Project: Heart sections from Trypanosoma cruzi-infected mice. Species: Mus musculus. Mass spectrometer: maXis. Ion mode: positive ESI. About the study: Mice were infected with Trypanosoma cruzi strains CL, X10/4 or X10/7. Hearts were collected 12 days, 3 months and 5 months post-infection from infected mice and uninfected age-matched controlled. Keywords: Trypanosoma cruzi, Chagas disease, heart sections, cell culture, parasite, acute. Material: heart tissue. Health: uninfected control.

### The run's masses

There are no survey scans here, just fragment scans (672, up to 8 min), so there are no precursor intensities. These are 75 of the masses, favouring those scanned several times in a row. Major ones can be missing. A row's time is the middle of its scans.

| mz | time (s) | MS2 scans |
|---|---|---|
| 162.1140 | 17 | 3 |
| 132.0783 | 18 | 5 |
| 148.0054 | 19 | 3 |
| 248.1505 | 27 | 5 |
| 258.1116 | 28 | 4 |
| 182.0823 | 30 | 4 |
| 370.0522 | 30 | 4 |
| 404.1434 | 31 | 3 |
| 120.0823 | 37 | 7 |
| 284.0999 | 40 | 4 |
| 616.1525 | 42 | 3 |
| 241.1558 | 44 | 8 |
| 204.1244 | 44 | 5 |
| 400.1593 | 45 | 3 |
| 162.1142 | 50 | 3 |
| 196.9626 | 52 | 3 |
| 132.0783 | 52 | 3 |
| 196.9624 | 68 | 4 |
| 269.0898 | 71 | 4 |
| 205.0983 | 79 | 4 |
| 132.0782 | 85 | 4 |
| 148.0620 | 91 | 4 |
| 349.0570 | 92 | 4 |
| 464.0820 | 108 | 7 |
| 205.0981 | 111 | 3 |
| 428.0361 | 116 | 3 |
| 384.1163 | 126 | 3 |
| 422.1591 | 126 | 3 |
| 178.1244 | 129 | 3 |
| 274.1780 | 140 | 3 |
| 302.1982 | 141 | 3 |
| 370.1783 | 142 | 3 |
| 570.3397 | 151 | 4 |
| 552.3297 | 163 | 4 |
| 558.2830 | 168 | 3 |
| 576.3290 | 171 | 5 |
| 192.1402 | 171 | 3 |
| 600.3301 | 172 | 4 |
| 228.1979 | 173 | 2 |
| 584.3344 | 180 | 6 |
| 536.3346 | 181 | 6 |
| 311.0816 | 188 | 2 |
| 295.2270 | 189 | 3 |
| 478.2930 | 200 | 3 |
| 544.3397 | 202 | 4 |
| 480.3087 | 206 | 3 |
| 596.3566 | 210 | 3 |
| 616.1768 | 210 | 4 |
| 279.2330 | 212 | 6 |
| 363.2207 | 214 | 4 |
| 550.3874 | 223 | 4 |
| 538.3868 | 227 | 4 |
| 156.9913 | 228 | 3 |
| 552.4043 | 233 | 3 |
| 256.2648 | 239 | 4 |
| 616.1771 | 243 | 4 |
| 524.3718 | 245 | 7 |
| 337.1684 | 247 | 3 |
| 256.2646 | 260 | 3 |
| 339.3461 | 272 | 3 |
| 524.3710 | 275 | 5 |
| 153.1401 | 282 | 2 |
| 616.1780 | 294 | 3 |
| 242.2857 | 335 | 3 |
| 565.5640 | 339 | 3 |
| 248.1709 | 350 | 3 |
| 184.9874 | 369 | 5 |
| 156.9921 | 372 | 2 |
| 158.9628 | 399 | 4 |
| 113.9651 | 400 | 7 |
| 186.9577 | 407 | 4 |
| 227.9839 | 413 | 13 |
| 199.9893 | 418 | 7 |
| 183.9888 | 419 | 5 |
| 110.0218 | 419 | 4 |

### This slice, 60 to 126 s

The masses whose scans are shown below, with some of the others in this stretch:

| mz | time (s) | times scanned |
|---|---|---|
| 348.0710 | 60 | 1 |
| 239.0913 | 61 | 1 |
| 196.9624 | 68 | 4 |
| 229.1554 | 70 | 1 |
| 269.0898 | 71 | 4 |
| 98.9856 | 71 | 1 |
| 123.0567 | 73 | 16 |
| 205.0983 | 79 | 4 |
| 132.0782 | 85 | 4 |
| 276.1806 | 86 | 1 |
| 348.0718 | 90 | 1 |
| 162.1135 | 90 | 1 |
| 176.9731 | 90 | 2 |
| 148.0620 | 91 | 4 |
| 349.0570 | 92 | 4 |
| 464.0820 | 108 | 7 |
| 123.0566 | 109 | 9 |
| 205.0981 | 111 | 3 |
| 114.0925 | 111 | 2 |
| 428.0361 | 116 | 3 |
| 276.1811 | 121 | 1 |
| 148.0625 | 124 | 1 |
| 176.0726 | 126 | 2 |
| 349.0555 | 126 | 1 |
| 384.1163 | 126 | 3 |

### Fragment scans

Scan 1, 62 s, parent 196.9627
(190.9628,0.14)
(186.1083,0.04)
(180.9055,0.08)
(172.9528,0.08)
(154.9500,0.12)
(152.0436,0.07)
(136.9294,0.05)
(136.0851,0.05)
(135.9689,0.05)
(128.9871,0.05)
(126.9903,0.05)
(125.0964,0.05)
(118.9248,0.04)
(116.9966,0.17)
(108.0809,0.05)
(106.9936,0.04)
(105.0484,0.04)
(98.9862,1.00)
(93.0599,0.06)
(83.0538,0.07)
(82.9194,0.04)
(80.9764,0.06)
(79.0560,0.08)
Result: Reads as inorganic or metal-containing ion. A better scan would help confirm this.

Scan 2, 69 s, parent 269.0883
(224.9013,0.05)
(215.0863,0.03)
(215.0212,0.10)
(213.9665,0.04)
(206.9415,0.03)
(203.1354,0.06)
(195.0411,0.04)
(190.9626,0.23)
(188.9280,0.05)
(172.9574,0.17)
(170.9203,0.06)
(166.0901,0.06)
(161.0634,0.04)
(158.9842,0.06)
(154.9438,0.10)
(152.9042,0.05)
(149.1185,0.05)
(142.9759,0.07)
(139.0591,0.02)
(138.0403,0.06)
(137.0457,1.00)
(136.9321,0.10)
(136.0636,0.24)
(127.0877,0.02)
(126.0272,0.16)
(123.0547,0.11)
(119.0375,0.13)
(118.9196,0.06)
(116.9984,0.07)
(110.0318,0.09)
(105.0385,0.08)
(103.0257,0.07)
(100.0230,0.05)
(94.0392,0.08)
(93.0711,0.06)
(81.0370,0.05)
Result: C10H13N4O5+; most likely C10H12N4O5 as [M+H]+. No structure assigned. Class: Purine nucleosides.
Chance of each structure for C10H12N4O5 [M+H]+: Inosine, O=c1nc[nH]c2c1ncn2C1OC(CO)C(O)C1O (26%) | Allopurinol riboside, OCC1OC(n2ncc3c(O)ncnc32)C(O)C1O (14%) | none of these (60%)
Assigned peaks: 93.0711: C7H9+ | 94.0392: C4H4N3+ | 119.0375: C5H3N4+ | 123.0547: C6H7N2O+ | 136.0636: C4H10NO4+ | 138.0403: C3H8NO5+ | 195.0411: C8H7N2O4+ (loss of C2H6N2O)

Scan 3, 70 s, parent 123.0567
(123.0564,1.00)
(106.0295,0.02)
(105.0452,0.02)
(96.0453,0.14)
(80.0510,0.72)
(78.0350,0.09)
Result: Likely Nicotinamide, NC(=O)c1cccnc1 (C6H6N2O, [M+H]+). Class: Pyridines and derivatives. A better scan would help confirm this.
Chance of each structure for C6H6N2O [M+H]+: Nicotinamide, NC(=O)c1cccnc1 (74%) | none of these (26%)
Assigned peaks: 78.0350: C5H4N+ (loss of CH3NO) | 80.0510: C5H6N+ (loss of HNCO) | 96.0453: C5H6NO+ (loss of HCN) | 123.0564: precursor

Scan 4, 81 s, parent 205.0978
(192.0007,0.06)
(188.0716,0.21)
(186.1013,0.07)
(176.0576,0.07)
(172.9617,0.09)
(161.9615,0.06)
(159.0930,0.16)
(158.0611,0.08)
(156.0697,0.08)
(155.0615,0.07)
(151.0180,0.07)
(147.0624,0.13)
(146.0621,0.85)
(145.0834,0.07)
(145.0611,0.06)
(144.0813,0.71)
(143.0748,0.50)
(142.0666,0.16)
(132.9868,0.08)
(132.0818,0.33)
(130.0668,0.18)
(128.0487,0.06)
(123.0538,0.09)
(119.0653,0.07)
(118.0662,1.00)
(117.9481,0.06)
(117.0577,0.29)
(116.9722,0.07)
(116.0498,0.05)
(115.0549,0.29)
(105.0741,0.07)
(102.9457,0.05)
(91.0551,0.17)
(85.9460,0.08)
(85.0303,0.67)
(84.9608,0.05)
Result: [M+H]+ of C11H12N2O2. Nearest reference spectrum Tryptophan, NC(Cc1c[nH]c2ccccc12)C(=O)O; the fit is partial, so an isomer is as likely. Belongs to Organoheterocyclic compounds / Indoles and derivatives.
Assigned peaks: 91.0551: C7H7+ | 115.0549: C9H7+ (loss of C2H6N2O2) | 118.0662: C8H8N+ (loss of C3H5NO2) | 130.0668: C9H8N+ (loss of C2H5NO2) | 132.0818: C9H10N+ (loss of C2H3NO2) | 142.0666: C10H8N+ (loss of CH5NO2) | 144.0813: C10H10N+ (loss of CH3NO2) | 146.0621: C9H8NO+ (loss of C2H5NO) | 159.0930: C10H11N2+ (loss of CH2O2) | 188.0716: C11H10NO2+ (loss of NH3)

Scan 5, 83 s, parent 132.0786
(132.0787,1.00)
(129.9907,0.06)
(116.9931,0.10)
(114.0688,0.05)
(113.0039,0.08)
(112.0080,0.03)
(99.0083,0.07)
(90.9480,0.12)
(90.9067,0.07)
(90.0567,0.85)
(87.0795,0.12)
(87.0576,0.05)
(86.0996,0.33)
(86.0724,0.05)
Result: Likely Creatine, CN(CC(=O)O)C(=N)N (C4H9N3O2, [M+H]+). Class: Carboxylic acids and derivatives. A better scan would help confirm this.
Chance of each structure for C4H9N3O2 [M+H]+: Creatine, CN(CC(=O)O)C(=N)N (80%) | none of these (20%)
Assigned peaks: 86.0724: C3H8N3+ (loss of CH2O2) | 87.0576: C3H7N2O+ (loss of CH3NO) | 90.0567: C3H8NO2+ (loss of CH2N2) | 114.0688: C4H8N3O+ (loss of H2O) | 132.0787: precursor

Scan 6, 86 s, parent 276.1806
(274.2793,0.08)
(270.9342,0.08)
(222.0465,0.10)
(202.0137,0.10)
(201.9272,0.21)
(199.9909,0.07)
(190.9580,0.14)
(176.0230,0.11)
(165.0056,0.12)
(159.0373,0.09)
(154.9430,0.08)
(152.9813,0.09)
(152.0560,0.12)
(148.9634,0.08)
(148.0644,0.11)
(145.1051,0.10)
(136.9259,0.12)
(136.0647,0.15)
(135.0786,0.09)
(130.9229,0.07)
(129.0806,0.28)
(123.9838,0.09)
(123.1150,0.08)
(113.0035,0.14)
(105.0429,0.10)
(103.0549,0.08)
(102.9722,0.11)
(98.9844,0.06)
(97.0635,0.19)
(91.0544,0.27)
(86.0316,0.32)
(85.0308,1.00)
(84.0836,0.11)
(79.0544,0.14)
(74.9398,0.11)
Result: Ion formula probably C13H26NO5+. A better scan would help confirm this.

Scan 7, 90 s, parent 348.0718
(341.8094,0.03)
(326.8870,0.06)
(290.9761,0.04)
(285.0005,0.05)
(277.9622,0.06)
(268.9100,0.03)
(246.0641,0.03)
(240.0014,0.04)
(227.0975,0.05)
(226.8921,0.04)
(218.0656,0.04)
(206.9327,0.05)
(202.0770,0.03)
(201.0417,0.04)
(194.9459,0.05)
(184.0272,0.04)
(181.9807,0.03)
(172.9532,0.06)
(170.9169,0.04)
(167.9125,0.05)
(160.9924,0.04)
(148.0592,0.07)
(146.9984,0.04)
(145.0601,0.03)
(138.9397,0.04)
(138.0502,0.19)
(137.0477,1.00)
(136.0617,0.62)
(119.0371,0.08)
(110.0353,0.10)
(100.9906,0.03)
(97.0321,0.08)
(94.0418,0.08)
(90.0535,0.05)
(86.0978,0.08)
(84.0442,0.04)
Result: [M+H]+ of C10H14N5O7P: adenosine 5'-monophosphate, Nc1ncnc2c1ncn2C1OC(COP(=O)(O)O)C(O)C1O, or an isomer much like it. Class: Purine nucleotides.
Chance of each structure for C10H14N5O7P [M+H]+: adenosine 5'-monophosphate, Nc1ncnc2c1ncn2C1OC(COP(=O)(O)O)C(O)C1O (44%) | 3'-AMP, Nc1ncnc2c1ncn2C1OC(CO)C(OP(=O)(O)O)C1O (6%) | 2'-Adenylic acid, Nc1ncnc2c1ncn2C1OC(CO)C(O)C1OP(=O)(O)O (3%) | none of these (47%)
Assigned peaks: 86.0978: C5H12N+ | 110.0353: C4H4N3O+ | 194.9459: C2N2O7P+

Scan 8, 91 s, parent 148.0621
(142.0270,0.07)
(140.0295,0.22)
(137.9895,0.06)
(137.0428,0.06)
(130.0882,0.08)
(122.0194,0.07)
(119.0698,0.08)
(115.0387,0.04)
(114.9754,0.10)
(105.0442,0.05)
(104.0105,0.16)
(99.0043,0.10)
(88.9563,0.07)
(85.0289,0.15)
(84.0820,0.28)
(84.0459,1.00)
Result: C5H10NO4+; most likely C5H9NO4 as [M+H]+. No structure assigned.
Chance of each structure for C5H9NO4 [M+H]+: glutamic acid, NC(CCC(=O)O)C(=O)O (23%) | 4-Hydroxyglutamate semialdehyde, NC(CC(O)C=O)C(=O)O (3%) | none of these (74%)
Assigned peaks: 84.0459: C4H6NO+ (loss of CH2O2 + H2O) | 85.0289: C4H5O2+ (loss of CH5NO2)

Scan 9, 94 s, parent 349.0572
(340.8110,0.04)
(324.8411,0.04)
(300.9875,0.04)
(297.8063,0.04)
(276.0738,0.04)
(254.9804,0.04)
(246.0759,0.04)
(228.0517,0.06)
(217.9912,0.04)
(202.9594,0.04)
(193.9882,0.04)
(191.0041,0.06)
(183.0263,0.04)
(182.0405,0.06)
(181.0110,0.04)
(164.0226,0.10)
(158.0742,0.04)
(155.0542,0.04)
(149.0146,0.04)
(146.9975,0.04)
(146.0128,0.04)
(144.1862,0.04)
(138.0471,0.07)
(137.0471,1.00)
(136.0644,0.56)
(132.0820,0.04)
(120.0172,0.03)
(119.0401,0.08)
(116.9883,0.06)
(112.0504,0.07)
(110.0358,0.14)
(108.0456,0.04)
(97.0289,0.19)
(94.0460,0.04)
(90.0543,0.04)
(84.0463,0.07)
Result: [M+H]+ of C10H13N4O8P; a weak lead is Inosine-5'-monophosphate, O=c1nc[nH]c2c1ncn2C1OC(COP(=O)(O)O)C(O)C1O or something close to it.
Chance of each structure for C10H13N4O8P [M+H]+: Inosine-5'-monophosphate, O=c1nc[nH]c2c1ncn2C1OC(COP(=O)(O)O)C(O)C1O (36%) | inosine 3'-monophosphate, O=P(O)(O)OC1C(CO)OC(n2cnc3c(O)ncnc32)C1O (6%) | O=P(O)(O)OCC1OC(n2cnc3nc(O)ncc32)C(O)C1O (4%) | Inosine 2'-phosphate, O=c1nc[nH]c2c1ncn2C1OC(CO)C(O)C1OP(=O)(O)O (3%) | none of these (51%)
Assigned peaks: 84.0463: C4H6NO+ | 97.0289: C5H5O2+ | 108.0456: C6H6NO+ | 112.0504: C4H6N3O+ | 146.9975: C3H4N2O3P+ | 193.9882: C4H5NO6P+

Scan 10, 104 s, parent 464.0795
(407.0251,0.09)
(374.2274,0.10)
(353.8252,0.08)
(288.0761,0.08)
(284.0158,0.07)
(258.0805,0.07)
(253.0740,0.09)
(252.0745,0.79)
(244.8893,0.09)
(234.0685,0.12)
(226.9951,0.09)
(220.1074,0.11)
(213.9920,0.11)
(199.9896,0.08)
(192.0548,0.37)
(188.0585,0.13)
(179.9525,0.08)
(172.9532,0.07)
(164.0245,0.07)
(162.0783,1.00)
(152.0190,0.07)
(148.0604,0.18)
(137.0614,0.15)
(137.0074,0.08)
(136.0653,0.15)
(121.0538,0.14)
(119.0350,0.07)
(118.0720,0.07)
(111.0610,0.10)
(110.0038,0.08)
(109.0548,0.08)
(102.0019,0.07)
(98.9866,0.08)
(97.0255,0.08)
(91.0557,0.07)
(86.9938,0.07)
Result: [M+H]+ of C14H18N5O11P: N(6)-(1,2-dicarboxyethyl)-AMP, O=C(O)CC(Nc1ncnc2c1ncn2C1OC(COP(=O)(O)O)C(O)C1O)C(=O)O.
Chance of each structure for C14H18N5O11P [M+H]+: N(6)-(1,2-dicarboxyethyl)-AMP, O=C(O)CC(Nc1ncnc2c1ncn2C1OC(COP(=O)(O)O)C(O)C1O)C(=O)O (94%) | none of these (6%)
Assigned peaks: 91.0557: C7H7+ | 213.9920: C7H5NO5P+ | 220.1074: C6H14N5O4+ | 407.0251: C11H12N4O11P+ (loss of C3H7N)

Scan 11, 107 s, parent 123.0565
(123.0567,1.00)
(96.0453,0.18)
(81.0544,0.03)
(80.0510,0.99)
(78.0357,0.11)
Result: Likely Nicotinamide, NC(=O)c1cccnc1 (C6H6N2O, [M+H]+). Class: Pyridines and derivatives. A better scan would help confirm this.
Chance of each structure for C6H6N2O [M+H]+: Nicotinamide, NC(=O)c1cccnc1 (78%) | none of these (22%)
Assigned peaks: 78.0357: C5H4N+ (loss of CH3NO) | 80.0510: C5H6N+ (loss of HNCO) | 96.0453: C5H6NO+ (loss of HCN) | 123.0567: precursor

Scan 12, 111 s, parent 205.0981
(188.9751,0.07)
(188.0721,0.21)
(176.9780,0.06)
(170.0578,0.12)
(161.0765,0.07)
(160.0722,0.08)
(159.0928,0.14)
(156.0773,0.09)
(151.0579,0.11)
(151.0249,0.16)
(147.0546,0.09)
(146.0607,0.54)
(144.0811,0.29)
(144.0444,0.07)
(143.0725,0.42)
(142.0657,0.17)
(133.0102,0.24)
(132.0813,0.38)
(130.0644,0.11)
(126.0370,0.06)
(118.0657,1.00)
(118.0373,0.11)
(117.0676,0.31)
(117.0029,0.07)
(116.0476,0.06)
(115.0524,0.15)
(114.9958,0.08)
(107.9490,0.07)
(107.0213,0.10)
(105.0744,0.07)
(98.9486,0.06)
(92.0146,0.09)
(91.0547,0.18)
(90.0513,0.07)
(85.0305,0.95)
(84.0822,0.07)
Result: Tentative: Tryptophan (C11H12N2O2, [M+H]+), O=C(O)C(N)Cc1c[nH]c2ccccc12, or a close isomer. Belongs to Organoheterocyclic compounds / Indoles and derivatives.
Assigned peaks: 91.0547: C7H7+ | 115.0524: C4H7N2O2+ (loss of C7H6) | 117.0676: C4H9N2O2+ (loss of C7H4) | 118.0657: C8H8N+ (loss of C3H5NO2) | 132.0813: C9H10N+ (loss of C2H3NO2) | 142.0657: C10H8N+ (loss of CH5NO2) | 144.0811: C10H10N+ (loss of CH3NO2) | 146.0607: C9H8NO+ (loss of C2H5NO) | 159.0928: C10H11N2+ (loss of CH2O2) | 188.0721: C11H10NO2+ (loss of NH3)

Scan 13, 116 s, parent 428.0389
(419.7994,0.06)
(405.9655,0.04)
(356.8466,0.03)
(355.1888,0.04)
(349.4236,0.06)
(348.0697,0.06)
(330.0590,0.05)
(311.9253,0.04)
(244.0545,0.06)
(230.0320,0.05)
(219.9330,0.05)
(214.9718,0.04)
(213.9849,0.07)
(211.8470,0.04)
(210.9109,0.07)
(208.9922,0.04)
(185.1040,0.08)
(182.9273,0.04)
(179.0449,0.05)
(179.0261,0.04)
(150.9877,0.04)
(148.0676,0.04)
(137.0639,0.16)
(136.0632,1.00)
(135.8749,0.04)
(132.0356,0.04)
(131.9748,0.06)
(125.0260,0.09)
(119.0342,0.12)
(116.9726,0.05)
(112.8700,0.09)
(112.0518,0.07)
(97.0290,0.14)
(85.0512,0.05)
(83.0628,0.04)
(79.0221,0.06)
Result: Likely Adenosine 5'-diphosphate, Nc1ncnc2c1ncn2C1OC(COP(=O)(O)OP(=O)(O)O)C(O)C1O or a close isomer (C10H15N5O10P2, [M+H]+). Class: Purine nucleotides.
Chance of each structure for C10H15N5O10P2 [M+H]+: Adenosine 5'-diphosphate, Nc1ncnc2c1ncn2C1OC(COP(=O)(O)OP(=O)(O)O)C(O)C1O (26%) | Adenosine 3',5'-diphosphate, Nc1ncnc2c1ncn2C1OC(COP(=O)(O)O)C(OP(=O)(O)O)C1O (14%) | adenosine-2'-5'-diphosphate, Nc1ncnc2c1ncn2C1OC(COP(=O)(O)O)C(O)C1OP(=O)(O)O (8%) | none of these (52%)
Assigned peaks: 83.0628: C4H7N2+ | 97.0290: C5H5O2+ | 119.0342: C4H7O4+ | 185.1040: C7H13N4O2+ | 219.9330: C3N3O5P2+

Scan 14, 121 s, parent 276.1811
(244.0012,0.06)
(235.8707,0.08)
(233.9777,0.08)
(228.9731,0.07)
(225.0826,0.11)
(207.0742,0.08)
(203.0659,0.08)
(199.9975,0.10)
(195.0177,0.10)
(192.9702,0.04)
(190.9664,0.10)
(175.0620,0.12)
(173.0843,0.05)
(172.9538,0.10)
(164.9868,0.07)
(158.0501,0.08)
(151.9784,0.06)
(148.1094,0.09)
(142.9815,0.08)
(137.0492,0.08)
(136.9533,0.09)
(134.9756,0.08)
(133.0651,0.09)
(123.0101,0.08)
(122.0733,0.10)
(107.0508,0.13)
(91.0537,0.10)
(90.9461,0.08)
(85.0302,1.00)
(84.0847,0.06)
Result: Ion formula probably C13H26NO5+. A better scan would help confirm this.
Assigned peaks: 85.0302: C4H5O2+ | 91.0537: C7H7+ | 107.0508: C7H7O+ | 133.0651: C9H9O+ | 173.0843: C8H13O4+ | 175.0620: C7H11O5+

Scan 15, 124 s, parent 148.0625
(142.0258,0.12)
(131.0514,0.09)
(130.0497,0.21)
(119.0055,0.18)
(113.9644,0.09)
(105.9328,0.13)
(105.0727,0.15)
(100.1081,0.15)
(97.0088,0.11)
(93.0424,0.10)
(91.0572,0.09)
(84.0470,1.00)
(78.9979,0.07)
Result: Ion formula probably C5H10NO4+. A better scan would help confirm this.
Chance of each structure for C5H9NO4 [M+H]+: glutamic acid, NC(CCC(=O)O)C(=O)O (42%) | none of these (58%)
Assigned peaks: 84.0470: C4H6NO+ (loss of CH2O2 + H2O) | 130.0497: C5H8NO3+ (loss of H2O)

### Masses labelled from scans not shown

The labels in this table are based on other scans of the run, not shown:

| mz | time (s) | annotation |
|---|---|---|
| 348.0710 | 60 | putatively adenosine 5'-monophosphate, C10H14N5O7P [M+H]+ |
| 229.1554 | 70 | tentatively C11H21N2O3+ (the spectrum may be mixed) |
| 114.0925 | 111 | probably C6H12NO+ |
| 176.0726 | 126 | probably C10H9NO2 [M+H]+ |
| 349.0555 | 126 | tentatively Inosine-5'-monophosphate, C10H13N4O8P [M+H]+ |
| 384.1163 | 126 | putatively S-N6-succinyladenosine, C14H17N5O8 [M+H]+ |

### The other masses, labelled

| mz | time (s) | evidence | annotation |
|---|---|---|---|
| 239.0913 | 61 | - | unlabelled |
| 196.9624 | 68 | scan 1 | probably an inorganic or metal-containing ion |
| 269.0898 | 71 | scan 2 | probably C10H12N4O5 [M+H]+ |
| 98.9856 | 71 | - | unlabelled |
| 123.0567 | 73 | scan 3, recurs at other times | likely Nicotinamide, C6H6N2O [M+H]+ (perhaps background, or a peak's tail) |
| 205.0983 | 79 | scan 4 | tentatively Tryptophan or an isomer, C11H12N2O2 [M+H]+ |
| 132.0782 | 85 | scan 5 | likely Creatine, C4H9N3O2 [M+H]+ |
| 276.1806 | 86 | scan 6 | tentatively C13H26NO5+ |
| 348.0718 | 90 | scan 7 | adenosine 5'-monophosphate or an isomer, C10H14N5O7P [M+H]+ |
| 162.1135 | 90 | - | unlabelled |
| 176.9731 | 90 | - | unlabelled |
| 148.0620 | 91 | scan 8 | probably C5H9NO4 [M+H]+ |
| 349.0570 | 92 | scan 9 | tentatively Inosine-5'-monophosphate or an isomer, C10H13N4O8P [M+H]+ |
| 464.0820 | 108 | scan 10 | N(6)-(1,2-dicarboxyethyl)-AMP, C14H18N5O11P [M+H]+ |
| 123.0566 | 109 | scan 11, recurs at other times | likely Nicotinamide, C6H6N2O [M+H]+ (perhaps background, or a peak's tail) |
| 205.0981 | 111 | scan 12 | tentatively Tryptophan or an isomer, C11H12N2O2 [M+H]+ |
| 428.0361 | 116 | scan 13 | likely Adenosine 5'-diphosphate or an isomer, C10H15N5O10P2 [M+H]+ |
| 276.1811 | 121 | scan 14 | tentatively C13H26NO5+ |
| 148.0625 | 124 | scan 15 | tentatively C5H10NO4+ |